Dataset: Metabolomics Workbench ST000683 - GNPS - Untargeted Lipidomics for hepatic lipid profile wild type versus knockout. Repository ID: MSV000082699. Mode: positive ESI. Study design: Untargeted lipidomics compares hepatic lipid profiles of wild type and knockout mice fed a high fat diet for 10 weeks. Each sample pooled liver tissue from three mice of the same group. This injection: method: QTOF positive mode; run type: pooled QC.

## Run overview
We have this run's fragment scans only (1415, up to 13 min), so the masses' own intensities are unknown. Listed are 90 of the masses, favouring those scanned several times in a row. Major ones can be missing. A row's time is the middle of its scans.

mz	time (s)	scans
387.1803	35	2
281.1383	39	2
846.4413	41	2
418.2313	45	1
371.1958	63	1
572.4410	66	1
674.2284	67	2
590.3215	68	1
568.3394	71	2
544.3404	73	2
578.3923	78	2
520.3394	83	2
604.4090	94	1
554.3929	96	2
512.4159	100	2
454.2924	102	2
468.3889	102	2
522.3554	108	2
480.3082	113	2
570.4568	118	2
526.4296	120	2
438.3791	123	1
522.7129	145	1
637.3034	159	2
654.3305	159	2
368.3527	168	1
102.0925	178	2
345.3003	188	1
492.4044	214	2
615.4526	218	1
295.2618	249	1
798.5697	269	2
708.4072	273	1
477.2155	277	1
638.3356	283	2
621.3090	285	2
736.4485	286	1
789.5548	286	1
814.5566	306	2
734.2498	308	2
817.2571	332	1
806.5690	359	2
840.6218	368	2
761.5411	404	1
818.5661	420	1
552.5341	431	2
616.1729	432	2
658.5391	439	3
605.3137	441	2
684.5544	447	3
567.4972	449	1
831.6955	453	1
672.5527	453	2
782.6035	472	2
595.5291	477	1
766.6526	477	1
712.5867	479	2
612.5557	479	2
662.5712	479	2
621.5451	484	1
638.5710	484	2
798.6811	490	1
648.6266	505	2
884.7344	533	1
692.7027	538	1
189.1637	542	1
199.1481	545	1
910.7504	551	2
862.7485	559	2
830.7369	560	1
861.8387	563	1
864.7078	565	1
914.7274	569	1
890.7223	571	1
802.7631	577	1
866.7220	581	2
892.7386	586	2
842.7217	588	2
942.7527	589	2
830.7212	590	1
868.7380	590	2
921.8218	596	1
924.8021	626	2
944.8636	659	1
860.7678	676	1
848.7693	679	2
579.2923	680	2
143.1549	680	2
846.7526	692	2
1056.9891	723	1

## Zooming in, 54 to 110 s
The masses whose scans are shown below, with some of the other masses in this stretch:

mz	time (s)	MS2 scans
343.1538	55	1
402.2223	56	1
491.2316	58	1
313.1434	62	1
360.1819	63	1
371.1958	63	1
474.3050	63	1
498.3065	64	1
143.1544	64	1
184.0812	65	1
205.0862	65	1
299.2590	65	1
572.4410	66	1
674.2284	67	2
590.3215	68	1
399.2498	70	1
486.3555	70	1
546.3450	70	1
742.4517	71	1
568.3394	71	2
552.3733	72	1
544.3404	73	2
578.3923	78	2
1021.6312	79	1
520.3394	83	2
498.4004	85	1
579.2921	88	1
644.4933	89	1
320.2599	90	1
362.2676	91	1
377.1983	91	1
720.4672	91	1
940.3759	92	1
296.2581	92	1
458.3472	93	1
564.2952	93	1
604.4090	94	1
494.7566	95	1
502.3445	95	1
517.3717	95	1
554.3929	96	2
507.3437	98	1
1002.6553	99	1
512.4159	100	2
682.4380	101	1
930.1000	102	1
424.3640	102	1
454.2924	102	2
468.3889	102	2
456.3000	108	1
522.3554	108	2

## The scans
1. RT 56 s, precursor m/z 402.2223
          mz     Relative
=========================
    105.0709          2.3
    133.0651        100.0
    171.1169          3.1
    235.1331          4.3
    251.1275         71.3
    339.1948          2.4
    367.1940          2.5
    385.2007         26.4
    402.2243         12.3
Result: Candidate ion formulas, none certain: C18H32N3O7+ 0.24. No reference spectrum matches.

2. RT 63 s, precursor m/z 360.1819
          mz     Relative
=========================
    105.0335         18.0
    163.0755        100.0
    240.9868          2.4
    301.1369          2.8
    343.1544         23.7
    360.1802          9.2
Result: [M+NH4]+ of C20H22O5; a weak lead is Di(propylene glycol) dibenzoate, CC(COCC(C)OC(=O)c1ccccc1)OC(=O)c1ccccc1 or something close to it. (p = 0.58).
Peak assignments: 360.1802 precursor | 343.1544 C20H23O5+ | 163.0755 C10H11O2+ | 105.0335 C7H5O+
Possible structures for C20H22O5 [M+NH4]+ (probability): 0.40 Di(propylene glycol) dibenzoate, CC(COCC(C)OC(=O)c1ccccc1)OC(=O)c1ccccc1 | 0.08 3-(3-benzoyloxypropoxy)propyl benzoate, O=C(OCCCOCCCOC(=O)c1ccccc1)c1ccccc1 | 0.04 2-(2-benzoyloxypropoxy)propyl benzoate, CC(COC(=O)c1ccccc1)OCC(C)OC(=O)c1ccccc1 | 0.03 2-(1-benzoyloxypropan-2-yloxy)propyl benzoate, CC(COC(=O)c1ccccc1)OC(C)COC(=O)c1ccccc1 | 0.45 none of these

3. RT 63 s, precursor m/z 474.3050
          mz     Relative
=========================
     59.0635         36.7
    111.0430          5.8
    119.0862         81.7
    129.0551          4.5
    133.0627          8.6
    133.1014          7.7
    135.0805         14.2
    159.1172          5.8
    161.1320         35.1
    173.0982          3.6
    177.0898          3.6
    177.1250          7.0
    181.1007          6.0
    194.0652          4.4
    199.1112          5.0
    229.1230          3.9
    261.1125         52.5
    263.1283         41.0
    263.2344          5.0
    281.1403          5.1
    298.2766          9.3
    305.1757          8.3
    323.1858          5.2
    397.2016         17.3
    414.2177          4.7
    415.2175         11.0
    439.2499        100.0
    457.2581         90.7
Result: Small ions: 161.1320 C12H17+, 159.1172 C12H15+, 133.1014 C10H13+, 119.0862 C9H11+. No confident formula. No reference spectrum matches.

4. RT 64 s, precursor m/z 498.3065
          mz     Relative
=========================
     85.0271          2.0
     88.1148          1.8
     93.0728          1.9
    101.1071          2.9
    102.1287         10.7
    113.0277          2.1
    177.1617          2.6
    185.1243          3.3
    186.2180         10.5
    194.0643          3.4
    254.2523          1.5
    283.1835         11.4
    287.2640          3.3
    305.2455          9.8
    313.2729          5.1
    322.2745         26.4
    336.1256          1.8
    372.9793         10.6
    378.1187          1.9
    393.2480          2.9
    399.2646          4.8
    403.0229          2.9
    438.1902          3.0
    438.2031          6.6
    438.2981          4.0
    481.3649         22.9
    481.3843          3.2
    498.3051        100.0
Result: Precursor loses C6H8O6 to 322.2745. Small ions: 102.1287 C6H16N+, 101.1071 C5H13N2+. No confident formula. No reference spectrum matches.

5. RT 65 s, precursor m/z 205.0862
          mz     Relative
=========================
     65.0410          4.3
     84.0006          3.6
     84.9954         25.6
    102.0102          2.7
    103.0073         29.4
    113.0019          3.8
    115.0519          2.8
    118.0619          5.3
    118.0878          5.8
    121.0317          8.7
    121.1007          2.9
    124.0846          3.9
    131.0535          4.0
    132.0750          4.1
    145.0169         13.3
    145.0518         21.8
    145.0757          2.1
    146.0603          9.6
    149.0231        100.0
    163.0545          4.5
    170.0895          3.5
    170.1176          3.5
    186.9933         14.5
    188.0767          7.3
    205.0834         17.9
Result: [M+H-H2O]+ of C12H14O4; best candidate, uncertain: Monobutyl phthalate, CCCCOC(=O)c1ccccc1C(=O)O.

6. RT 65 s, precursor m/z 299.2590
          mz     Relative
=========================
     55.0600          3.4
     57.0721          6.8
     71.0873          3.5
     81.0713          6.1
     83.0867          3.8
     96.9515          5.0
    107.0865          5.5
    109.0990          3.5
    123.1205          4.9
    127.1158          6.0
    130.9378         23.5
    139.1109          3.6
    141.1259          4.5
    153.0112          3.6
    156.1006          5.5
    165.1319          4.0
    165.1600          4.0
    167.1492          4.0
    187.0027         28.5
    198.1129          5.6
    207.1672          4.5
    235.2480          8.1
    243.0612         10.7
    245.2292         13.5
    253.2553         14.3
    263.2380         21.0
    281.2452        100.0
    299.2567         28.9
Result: Best ion formula, uncertain: C18H35O3+. This scan alone may not settle the call.

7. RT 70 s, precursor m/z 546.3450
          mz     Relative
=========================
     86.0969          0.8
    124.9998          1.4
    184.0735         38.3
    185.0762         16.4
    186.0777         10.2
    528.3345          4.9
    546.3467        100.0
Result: Likely the lipid LPC 20:4 (C28H50NO7P, [M+H]+). The selected precursor is its M+2 isotope peak. (p = 0.88)

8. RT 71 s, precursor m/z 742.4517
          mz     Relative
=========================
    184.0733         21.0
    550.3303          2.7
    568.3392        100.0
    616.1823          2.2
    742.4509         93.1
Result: Candidate ion formulas, none certain: C42H64NO10+ 0.08. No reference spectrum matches.

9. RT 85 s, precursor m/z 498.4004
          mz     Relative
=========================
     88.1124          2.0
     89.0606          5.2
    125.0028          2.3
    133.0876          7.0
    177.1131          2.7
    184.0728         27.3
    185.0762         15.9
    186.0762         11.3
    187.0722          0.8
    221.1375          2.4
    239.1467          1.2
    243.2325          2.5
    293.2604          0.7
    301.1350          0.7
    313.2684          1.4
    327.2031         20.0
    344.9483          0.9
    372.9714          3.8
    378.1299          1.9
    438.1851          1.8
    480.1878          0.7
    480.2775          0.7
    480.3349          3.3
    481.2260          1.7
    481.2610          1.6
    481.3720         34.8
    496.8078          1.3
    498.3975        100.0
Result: Small ions: 89.0606 C4H9O2+, 88.1124 C5H14N+. Possible markers: 89.0606 (polyethylene glycol unit). No confident formula. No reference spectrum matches.

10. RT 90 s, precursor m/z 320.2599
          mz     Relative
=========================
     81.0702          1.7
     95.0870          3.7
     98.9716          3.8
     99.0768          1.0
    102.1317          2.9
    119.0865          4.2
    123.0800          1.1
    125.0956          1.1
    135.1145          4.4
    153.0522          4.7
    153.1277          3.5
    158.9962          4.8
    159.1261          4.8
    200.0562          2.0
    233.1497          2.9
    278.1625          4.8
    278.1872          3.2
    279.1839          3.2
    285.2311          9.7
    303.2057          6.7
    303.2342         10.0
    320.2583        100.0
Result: Best ion formula, uncertain: C20H34NO2+. This scan alone may not settle the call.

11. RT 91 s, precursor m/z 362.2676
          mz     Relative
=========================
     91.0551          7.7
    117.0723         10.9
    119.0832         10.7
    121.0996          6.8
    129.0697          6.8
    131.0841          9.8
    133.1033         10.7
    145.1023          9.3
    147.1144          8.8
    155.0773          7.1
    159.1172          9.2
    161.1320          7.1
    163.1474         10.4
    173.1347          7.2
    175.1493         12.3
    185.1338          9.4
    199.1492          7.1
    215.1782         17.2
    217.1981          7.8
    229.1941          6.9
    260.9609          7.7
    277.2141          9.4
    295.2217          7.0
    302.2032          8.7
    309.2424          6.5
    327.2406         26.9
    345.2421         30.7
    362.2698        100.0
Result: The ion is C22H36NO3+. This scan alone may not settle the call.

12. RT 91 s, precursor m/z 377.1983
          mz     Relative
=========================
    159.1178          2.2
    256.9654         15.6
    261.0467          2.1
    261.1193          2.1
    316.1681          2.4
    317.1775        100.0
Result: Precursor loses C2H4O2 to 317.1775. Candidate ion formulas, none certain: C20H30N2O3P+ 0.15. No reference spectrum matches.

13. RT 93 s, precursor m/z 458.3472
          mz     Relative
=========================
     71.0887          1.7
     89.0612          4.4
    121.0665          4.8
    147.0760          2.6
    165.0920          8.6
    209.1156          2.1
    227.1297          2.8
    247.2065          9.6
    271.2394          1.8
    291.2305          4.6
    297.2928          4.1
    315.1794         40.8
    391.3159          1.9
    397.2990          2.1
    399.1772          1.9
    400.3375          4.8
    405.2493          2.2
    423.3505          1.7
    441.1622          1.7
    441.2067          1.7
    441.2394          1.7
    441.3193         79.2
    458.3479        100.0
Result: Best ion formula, uncertain: C25H48NO6+. This spectrum alone may not be enough to confirm it. (p = 0.55).
Peak assignments: 458.3479 precursor | 441.3193 C25H45O6+ | 315.1794 C16H27O6+ | 247.2065 C17H27O+ | 165.0920 C10H13O2+
Possible structures for C25H44O6 [M+NH4]+ (probability): 0.12 CCCCCCCCCc1ccc(OCCOCCOCCOCCOCCO)cc1 | 0.88 none of these

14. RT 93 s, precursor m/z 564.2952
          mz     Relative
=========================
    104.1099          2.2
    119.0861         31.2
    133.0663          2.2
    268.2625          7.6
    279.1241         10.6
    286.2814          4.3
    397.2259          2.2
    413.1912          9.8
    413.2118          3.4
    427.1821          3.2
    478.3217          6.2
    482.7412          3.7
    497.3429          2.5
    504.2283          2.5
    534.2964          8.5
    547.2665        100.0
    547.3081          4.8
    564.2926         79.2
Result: Best ion formula, uncertain: C33H42NO7+. (p = 0.57).
Peak assignments: 564.2926 precursor | 547.2665 C33H39O7+ | 279.1241 C15H19O5+ | 268.2625 C17H34NO+ | 119.0861 C9H11+

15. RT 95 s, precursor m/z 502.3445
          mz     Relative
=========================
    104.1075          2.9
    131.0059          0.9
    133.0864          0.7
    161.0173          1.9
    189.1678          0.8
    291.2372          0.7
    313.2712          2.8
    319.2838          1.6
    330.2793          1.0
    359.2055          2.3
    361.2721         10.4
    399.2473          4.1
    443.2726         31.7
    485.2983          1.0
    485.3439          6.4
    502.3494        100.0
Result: Precursor loses C3H9N to 443.2726. Small ions: 104.1075 C5H14NO+. No confident formula. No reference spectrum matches.

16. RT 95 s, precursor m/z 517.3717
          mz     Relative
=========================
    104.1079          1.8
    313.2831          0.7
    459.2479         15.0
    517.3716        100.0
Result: The ion is C26H54NaO8+. This ion alone may not settle the call.

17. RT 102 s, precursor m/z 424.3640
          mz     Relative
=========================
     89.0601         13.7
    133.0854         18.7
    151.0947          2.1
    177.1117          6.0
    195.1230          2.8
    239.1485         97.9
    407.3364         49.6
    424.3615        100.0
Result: Likely Laureth-5, CCCCCCCCCCCCOCCOCCOCCOCCOCCO or a close isomer (C22H46O6, [M+NH4]+). (p = 0.78). Class: Organooxygen compounds.
Peak assignments: 424.3615 precursor | 407.3364 C22H47O6+ | 239.1485 C10H23O6+

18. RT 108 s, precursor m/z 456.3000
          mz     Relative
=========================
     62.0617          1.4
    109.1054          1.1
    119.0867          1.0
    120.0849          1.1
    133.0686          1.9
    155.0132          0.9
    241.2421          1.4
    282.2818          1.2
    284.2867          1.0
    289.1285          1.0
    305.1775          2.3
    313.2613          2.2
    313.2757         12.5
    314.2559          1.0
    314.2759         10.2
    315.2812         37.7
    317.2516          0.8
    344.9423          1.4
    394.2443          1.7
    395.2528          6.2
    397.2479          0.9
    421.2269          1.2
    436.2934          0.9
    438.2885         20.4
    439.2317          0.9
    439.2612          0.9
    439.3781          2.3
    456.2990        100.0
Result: Best ion formula, uncertain: C21H45NO7P+. The selected precursor is its M+2 isotope peak. (p = 0.71)

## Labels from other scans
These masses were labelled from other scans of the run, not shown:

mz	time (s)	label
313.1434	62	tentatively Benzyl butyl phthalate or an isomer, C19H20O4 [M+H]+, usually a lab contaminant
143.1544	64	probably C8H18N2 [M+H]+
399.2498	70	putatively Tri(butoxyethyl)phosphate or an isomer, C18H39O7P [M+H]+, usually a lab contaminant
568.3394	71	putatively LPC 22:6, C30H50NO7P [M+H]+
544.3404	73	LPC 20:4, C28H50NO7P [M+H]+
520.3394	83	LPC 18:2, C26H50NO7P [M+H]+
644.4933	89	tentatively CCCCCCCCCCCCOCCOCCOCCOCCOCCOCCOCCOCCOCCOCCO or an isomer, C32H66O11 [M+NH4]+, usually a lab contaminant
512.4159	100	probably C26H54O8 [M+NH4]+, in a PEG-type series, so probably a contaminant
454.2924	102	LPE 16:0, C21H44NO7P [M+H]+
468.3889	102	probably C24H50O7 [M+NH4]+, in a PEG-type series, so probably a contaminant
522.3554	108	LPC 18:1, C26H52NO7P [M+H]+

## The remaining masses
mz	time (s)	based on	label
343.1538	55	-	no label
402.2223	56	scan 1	no label
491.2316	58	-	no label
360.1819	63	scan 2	tentatively Di(propylene glycol) dibenzoate or an isomer, C20H22O5 [M+NH4]+, usually a lab contaminant
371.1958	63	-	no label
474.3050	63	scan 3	no label
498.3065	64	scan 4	no label
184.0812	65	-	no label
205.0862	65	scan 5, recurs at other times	tentatively Monobutyl phthalate, C12H14O4 [M+H-H2O]+, usually a lab contaminant (perhaps background, or a peak's tail)
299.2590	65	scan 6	tentatively C18H35O3+
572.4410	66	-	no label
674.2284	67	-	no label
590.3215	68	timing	probably [M+Na]+ of the molecule that gives 568.3394 (putatively LPC 22:6)
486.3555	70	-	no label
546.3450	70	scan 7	perhaps an isotope peak of C28H51NO7P+
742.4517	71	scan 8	no label
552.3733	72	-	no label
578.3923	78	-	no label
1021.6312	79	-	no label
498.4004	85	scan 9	no label
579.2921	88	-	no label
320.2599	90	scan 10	tentatively C20H34NO2+
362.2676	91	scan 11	probably C22H36NO3+
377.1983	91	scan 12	no label
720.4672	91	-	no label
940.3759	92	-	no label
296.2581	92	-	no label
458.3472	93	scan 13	tentatively C25H48NO6+
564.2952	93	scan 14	tentatively C33H42NO7+
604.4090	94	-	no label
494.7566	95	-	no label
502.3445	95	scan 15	no label
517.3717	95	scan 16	probably C26H54NaO8+
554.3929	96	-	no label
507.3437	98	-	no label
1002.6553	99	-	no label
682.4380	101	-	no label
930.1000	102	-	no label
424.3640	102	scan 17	likely Laureth-5 or an isomer, C22H46O6 [M+NH4]+, usually a lab contaminant
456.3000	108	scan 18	perhaps an isotope peak of C21H45NO7P+

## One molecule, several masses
- At 71 s, 2 masses probably come from one molecule, putatively LPC 22:6 (C30H50NO7P): 568.3394 [M+H]+ and 590.3215 [M+Na]+.